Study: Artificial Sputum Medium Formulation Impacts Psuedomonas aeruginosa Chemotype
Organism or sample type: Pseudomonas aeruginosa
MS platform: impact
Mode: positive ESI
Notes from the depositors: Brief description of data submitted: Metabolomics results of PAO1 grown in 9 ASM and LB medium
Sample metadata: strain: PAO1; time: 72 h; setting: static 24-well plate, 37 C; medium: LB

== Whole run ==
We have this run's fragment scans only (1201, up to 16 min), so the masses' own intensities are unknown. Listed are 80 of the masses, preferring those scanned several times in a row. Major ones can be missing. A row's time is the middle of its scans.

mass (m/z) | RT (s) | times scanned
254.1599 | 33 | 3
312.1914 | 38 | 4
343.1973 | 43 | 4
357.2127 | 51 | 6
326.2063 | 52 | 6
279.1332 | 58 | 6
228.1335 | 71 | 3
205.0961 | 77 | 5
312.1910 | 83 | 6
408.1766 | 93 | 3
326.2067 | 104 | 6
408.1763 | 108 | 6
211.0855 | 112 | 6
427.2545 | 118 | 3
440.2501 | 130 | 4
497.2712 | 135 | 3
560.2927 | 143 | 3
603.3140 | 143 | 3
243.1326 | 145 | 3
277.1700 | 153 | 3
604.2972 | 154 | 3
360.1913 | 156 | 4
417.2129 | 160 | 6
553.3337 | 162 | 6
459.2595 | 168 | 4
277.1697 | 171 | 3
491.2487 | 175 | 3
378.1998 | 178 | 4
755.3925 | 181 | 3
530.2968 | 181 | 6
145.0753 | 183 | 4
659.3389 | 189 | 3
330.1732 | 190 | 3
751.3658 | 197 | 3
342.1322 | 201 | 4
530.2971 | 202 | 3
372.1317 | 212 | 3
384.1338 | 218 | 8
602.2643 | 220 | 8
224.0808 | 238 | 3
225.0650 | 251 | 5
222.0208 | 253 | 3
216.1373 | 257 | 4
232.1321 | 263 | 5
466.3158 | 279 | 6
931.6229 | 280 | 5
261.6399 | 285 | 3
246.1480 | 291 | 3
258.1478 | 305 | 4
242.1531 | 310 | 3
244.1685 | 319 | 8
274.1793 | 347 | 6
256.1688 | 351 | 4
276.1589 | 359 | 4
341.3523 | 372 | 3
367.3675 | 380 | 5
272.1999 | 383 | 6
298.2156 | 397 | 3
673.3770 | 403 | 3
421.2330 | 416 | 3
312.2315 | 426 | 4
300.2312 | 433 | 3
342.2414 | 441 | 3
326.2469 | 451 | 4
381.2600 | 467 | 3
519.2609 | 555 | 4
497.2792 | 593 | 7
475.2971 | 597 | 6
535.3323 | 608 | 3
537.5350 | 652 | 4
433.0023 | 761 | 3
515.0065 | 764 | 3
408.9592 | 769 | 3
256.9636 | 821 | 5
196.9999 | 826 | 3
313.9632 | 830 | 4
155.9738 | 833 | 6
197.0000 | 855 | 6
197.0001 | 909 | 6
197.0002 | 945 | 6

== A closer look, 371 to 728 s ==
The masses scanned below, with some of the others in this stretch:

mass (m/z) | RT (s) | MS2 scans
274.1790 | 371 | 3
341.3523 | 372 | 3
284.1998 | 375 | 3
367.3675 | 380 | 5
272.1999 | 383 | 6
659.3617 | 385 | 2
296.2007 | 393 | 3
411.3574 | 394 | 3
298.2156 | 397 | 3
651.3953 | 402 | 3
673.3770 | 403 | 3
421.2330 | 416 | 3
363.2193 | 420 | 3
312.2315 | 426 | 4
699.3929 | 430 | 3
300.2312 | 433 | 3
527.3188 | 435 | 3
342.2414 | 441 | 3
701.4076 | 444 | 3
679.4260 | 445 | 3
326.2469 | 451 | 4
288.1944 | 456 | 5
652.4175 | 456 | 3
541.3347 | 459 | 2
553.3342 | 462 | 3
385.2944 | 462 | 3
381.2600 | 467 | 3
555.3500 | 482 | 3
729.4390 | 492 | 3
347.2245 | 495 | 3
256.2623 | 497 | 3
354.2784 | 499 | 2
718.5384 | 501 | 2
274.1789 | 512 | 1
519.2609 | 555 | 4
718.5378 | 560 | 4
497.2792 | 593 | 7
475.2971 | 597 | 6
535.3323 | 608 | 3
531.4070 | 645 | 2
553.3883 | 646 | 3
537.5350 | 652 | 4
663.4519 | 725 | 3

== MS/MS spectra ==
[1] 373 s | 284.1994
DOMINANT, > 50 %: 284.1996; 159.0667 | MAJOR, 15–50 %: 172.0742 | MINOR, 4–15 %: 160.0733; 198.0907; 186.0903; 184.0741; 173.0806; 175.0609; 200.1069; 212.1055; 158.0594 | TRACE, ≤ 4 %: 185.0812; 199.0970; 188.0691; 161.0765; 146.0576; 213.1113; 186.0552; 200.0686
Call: Ion C19H26NO+, likely [M+H]+ of C19H25NO; structure open.
Fragment ions:
  284.1996: C19H26NO+ precursor
  212.1055: C14H14NO+
  200.1069: C13H14NO+
  198.0907: C13H12NO+
  186.0903: C12H12NO+
  172.0742: C11H10NO+
  159.0667: C10H9NO+•
  158.0594: C10H8NO+
Structure candidates for C19H25NO [M+H]+, most likely first:
  CCCCCCCC=CCc1cc(=O)c2ccccc2[nH]1 (in silico) (0.10)
  something else (0.90)

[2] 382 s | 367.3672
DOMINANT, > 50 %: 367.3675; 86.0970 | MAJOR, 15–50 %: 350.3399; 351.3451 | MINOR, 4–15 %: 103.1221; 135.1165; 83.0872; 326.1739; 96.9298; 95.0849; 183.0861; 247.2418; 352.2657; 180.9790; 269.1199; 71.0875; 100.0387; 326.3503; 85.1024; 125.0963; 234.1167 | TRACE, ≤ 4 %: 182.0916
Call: Ion C23H47N2O+, likely [M+H]+ of C23H46N2O; structure open. Class: Fatty Acyls.
Fragment ions:
  367.3675: C23H47N2O+ precursor
  350.3399: C23H44NO+
  135.1165: C10H15+
  125.0963: C8H13O+
  103.1221: C5H15N2+
  95.0849: C7H11+
  86.0970: C5H12N+

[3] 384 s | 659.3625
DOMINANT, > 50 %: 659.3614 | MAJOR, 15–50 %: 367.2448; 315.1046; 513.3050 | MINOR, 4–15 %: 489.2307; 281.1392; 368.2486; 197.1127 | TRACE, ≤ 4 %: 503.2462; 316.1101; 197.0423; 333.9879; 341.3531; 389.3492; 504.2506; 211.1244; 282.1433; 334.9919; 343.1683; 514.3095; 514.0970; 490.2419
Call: Ion C31H56NaO13+, likely [M+Na]+ of C31H56O13; structure open.
Fragment ions:
  659.3614: C31H56NaO13+ precursor
  513.3050: C27H45O9+
  343.1683: C24H23O2+
  315.1046: C12H20NaO8+
  197.0423: C7H10NaO5+

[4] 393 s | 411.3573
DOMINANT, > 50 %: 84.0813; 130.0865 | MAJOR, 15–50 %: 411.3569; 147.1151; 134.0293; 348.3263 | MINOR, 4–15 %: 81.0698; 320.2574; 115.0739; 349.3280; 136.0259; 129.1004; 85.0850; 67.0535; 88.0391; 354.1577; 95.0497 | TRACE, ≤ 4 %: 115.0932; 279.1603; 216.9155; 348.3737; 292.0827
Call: Ion C24H47N2O3+, likely [M+H]+ of C24H46N2O3; structure open.
Fragment ions:
  411.3569: C24H47N2O3+ precursor
  348.3263: C23H42NO+
  130.0865: C6H12NO2+
  95.0497: C6H7O+
  88.0391: C3H6NO2+
  84.0813: C5H10N+
  81.0698: C6H9+
  67.0535: C5H7+

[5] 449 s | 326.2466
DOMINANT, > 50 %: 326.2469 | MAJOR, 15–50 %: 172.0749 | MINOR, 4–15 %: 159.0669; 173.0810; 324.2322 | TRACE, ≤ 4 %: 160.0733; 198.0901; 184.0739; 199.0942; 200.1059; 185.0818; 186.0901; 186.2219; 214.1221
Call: Ion C22H32NO+, likely [M+H]+ of C22H31NO; structure open.
Fragment ions:
  326.2469: C22H32NO+ precursor
  214.1221: C14H16NO+
  200.1059: C13H14NO+
  198.0901: C13H12NO+
  186.0901: C12H12NO+
  172.0749: C11H10NO+
  159.0669: C10H9NO+•

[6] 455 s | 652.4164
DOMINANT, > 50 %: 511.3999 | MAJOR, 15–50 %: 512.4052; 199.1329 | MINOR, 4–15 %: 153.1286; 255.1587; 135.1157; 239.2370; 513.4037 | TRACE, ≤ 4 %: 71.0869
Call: Ion formula C32H63NO10P+; adduct and structure open.
Fragment ions:
  511.3999: C30H55O6+
  255.1587: C14H23O4+
  239.2370: C16H31O+
  199.1329: C11H19O3+
  135.1157: C10H15+

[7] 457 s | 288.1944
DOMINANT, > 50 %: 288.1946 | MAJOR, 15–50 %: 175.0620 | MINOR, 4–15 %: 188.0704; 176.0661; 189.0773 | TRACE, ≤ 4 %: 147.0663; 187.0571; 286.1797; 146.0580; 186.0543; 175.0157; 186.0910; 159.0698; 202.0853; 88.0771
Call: Ion formula C18H26NO2+; adduct and structure open.
Fragment ions:
  288.1946: C18H26NO2+ precursor
  189.0773: C11H11NO2+•
  188.0704: C11H10NO2+
  186.0910: C12H12NO+
  175.0620: C10H9NO2+•

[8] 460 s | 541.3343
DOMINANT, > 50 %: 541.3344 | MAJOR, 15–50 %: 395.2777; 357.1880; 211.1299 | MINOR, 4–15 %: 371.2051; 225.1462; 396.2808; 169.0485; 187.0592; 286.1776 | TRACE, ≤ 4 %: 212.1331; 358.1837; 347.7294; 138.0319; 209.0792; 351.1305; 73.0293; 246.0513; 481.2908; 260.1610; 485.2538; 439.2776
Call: Ion C27H50NaO9+, likely [M+Na]+ of C27H50O9; structure open.
Fragment ions:
  541.3344: C27H50NaO9+ precursor
  395.2777: C23H39O5+
  371.2051: C19H31O7+
  225.1462: C11H22NaO3+
  211.1299: C10H20NaO3+
  209.0792: C11H13O4+
  187.0592: C8H11O5+
  169.0485: C8H9O4+
Structure candidates for C27H50O9 [M+Na]+, most likely first:
  CCCCCCCCC(CC(=O)OC(CCCCCCC)CC(=O)O)OC1OC(C)C(O)C(O)C1O (0.07)
  CCCCCCCCC(CC(=O)O)OC(=O)CC(CCCCCCC)OC1OC(C)C(O)C(O)C1O (in silico) (0.06)
  something else (0.87)

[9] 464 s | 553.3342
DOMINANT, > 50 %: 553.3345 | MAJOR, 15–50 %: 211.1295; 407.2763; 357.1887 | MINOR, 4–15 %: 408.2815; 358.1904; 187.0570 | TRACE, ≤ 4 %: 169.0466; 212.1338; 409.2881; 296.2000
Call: Ion C28H50NaO9+, likely [M+Na]+ of C28H50O9; structure open. Class: Fatty Acyls.
Fragment ions:
  553.3345: C28H50NaO9+ precursor
  407.2763: C22H40NaO5+
  211.1295: C10H20NaO3+
  187.0570: C6H12NaO5+
  169.0466: C6H10NaO4+
Structure candidates for C28H50O9 [M+Na]+, most likely first:
  CCCCCCC=CCC(CC(=O)OC(CCCCCCC)CC(=O)O)OC1OC(C)C(O)C(O)C1O (0.12)
  CCCCCCCC=CC(CC(=O)O)OC(=O)CC(CCCCCCC)OC1OC(C)C(O)C(O)C1O (in silico) (0.11)
  something else (0.77)

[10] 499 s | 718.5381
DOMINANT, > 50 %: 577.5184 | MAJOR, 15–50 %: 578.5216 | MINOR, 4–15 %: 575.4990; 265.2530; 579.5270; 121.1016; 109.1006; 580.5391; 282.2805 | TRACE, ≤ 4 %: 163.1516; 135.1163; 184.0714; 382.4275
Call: Lipid: PE 34:1 (C39H76NO8P, [M+H]+).
Fragment ions:
  577.5184: C37H69O4+
  575.4990: C37H67O4+
  265.2530: C18H33O+
  121.1016: C9H13+
  109.1006: C8H13+

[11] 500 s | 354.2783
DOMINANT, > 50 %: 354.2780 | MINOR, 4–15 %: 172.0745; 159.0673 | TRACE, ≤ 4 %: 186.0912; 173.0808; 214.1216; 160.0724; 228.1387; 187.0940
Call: Ion C24H36NO+, likely [M+H]+ of C24H35NO; structure open.
Fragment ions:
  354.2780: C24H36NO+ precursor
  214.1216: C14H16NO+
  186.0912: C12H12NO+
  172.0745: C11H10NO+
  159.0673: C10H9NO+•
Structure candidates for C24H35NO [M+H]+, most likely first:
  CCCCCCCCC=CCCCCCc1cc(=O)c2ccccc2[nH]1 (in silico) (0.12)
  something else (0.88)

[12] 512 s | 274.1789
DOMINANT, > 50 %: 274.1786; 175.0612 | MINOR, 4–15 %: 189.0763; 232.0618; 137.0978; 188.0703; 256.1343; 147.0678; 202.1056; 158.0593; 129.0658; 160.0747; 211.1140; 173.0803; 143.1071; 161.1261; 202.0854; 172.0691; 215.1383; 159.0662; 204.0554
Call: Ion C17H24NO2+, likely [M+H]+ of C17H23NO2; structure open.
Fragment ions:
  274.1786: C17H24NO2+ precursor
  202.0854: C12H12NO2+
  188.0703: C11H10NO2+
  175.0612: C10H9NO2+•
  160.0747: C10H10NO+
  158.0593: C10H8NO+
  147.0678: C9H9NO+•
  143.1071: C8H15O2+

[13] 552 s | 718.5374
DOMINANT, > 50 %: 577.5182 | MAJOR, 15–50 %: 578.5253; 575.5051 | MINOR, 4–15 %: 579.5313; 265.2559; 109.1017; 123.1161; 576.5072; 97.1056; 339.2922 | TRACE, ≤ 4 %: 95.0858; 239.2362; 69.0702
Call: Fragments are those of a phosphatidylethanolamine. Mass fits PE 34:1, C39H76NO8P, as [M+H]+.
Fragment ions:
  578.5253: C33H73NO4P+
  577.5182: C37H69O4+
  123.1161: C9H15+
  109.1017: C8H13+

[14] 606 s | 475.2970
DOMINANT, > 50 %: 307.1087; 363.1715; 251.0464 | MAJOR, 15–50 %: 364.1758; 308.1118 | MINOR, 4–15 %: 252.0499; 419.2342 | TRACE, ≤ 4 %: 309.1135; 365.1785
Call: Ion C28H44O4P+, likely [M+H]+ of C28H43O4P; structure open.
Fragment ions:
  419.2342: C24H36O4P+
  363.1715: C20H28O4P+
  307.1087: C16H20O4P+
  251.0464: C12H12O4P+

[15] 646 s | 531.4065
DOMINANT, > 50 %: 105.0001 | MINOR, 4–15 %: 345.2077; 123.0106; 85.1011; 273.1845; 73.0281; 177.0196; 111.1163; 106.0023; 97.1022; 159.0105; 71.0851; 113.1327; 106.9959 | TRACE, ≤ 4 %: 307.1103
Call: Ion C30H59O5S+, likely [M+H]+ of C30H58O5S; structure open.
Fragment ions:
  345.2077: C18H33O4S+
  273.1845: C18H25O2+
  159.0105: C6H7O3S+
  123.0106: C3H7O3S+
  113.1327: C8H17+
  111.1163: C8H15+
  105.0001: C3H5O2S+
  85.1011: C6H13+
  73.0281: C3H5O2+
  71.0851: C5H11+
Structure candidates for C30H58O5S [M+H]+, most likely first:
  Didodecyl 3,3'-sulphinylbispropionate, CCCCCCCCCCCCOC(=O)CC[S+]([O-])CCC(=O)OCCCCCCCCCCCC (0.44)
  CCCCCCCCCCCCOC(=O)CCSCCC(=O)OCCCCCCC(O)CCCCC (0.04)
  CCCCCCCCCCCCOC(=O)CCSCC(O)C(=O)OCCCCCCCCCCCC (0.03)
  CCCCCCCCCCCCOC(=O)CCSCCC(=O)OCCCCCCCCCCCCO (in silico) (0.03)
  something else (0.46)

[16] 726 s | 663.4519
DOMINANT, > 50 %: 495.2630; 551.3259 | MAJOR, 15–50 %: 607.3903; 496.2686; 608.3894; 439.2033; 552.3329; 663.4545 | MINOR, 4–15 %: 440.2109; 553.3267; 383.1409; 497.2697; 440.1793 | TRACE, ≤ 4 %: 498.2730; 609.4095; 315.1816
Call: C42H63O4P, seen as [M+H]+. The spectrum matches Tris(2,4-di-tert-butylphenyl)phosphate, CC(C)(C)c1ccc(OP(=O)(Oc2ccc(C(C)(C)C)cc2C(C)(C)C)Oc2ccc(C(C)(C)C)cc2C(C)(C)C)c(C(C)(C)C)c1 (MSI level 2).
Fragment ions:
  663.4545: C42H64O4P+ precursor
  607.3903: C38H56O4P+
  552.3329: C34H49O4P+•
  551.3259: C34H48O4P+
  495.2630: C30H40O4P+
  440.2109: C26H33O4P+•
  439.2033: C26H32O4P+
  383.1409: C22H24O4P+

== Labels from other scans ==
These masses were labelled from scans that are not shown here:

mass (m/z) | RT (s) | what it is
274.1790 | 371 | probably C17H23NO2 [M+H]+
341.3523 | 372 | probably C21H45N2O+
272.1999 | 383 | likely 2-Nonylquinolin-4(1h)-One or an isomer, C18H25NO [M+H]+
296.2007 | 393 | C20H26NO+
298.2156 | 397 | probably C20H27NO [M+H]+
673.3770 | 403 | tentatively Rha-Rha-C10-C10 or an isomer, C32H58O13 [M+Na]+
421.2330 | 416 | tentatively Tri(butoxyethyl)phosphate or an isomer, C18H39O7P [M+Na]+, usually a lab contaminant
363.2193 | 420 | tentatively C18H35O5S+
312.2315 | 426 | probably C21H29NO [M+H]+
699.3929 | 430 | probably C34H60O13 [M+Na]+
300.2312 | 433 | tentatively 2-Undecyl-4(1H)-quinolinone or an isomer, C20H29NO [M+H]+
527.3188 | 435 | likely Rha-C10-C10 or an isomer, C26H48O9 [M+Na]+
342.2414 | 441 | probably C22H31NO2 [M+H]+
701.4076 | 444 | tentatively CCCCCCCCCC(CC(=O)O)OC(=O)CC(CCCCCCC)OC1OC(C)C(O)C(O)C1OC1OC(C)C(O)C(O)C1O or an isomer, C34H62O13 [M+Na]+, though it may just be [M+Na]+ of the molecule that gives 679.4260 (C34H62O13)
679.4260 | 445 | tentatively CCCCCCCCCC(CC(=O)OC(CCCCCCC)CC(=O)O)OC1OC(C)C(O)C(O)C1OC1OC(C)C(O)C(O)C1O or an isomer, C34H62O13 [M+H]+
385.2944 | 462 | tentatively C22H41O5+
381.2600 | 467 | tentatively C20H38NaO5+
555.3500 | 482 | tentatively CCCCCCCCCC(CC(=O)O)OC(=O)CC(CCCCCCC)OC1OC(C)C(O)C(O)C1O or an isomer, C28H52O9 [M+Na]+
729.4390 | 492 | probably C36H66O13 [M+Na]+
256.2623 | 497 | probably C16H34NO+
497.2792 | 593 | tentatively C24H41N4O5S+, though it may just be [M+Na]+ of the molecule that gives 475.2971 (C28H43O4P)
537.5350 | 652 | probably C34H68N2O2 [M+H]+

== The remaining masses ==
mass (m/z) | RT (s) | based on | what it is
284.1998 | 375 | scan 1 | probably C19H25NO [M+H]+
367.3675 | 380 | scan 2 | probably C23H46N2O [M+H]+
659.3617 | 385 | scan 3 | probably C31H56O13 [M+Na]+
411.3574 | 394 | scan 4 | probably C24H46N2O3 [M+H]+
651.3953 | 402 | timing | probably [M+H]+ of the molecule that gives 673.3770 (tentatively Rha-Rha-C10-C10 or an isomer)
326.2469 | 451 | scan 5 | probably C22H31NO [M+H]+
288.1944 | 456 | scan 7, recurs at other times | C18H26NO2+ (perhaps background, or a peak's tail)
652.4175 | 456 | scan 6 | C32H63NO10P+
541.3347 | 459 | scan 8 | probably C27H50O9 [M+Na]+
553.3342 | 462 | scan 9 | probably C28H50O9 [M+Na]+
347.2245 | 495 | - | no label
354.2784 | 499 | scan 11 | probably C24H35NO [M+H]+
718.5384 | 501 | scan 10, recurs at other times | PE 34:1, C39H76NO8P [M+H]+ (perhaps background, or a peak's tail)
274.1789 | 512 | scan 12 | probably C17H23NO2 [M+H]+
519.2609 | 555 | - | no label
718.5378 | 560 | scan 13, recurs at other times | PE 34:1, C39H76NO8P [M+H]+ (perhaps background, or a peak's tail)
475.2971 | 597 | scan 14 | probably C28H43O4P [M+H]+
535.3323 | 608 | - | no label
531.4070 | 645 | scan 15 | probably C30H58O5S [M+H]+
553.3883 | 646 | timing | probably [M+Na]+ of the molecule that gives 531.4070 (C30H58O5S)
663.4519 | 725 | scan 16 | putatively Tris(2,4-di-tert-butylphenyl)phosphate, C42H63O4P [M+H]+, usually a lab contaminant

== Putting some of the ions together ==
- At 403 s, 2 masses probably come from one molecule, tentatively Rha-Rha-C10-C10 or an isomer (C32H58O13): 673.3770 [M+Na]+ and 651.3953 [M+H]+.
- At 645 s, 2 masses probably come from one molecule, C30H58O5S: 531.4070 [M+H]+ and 553.3883 [M+Na]+.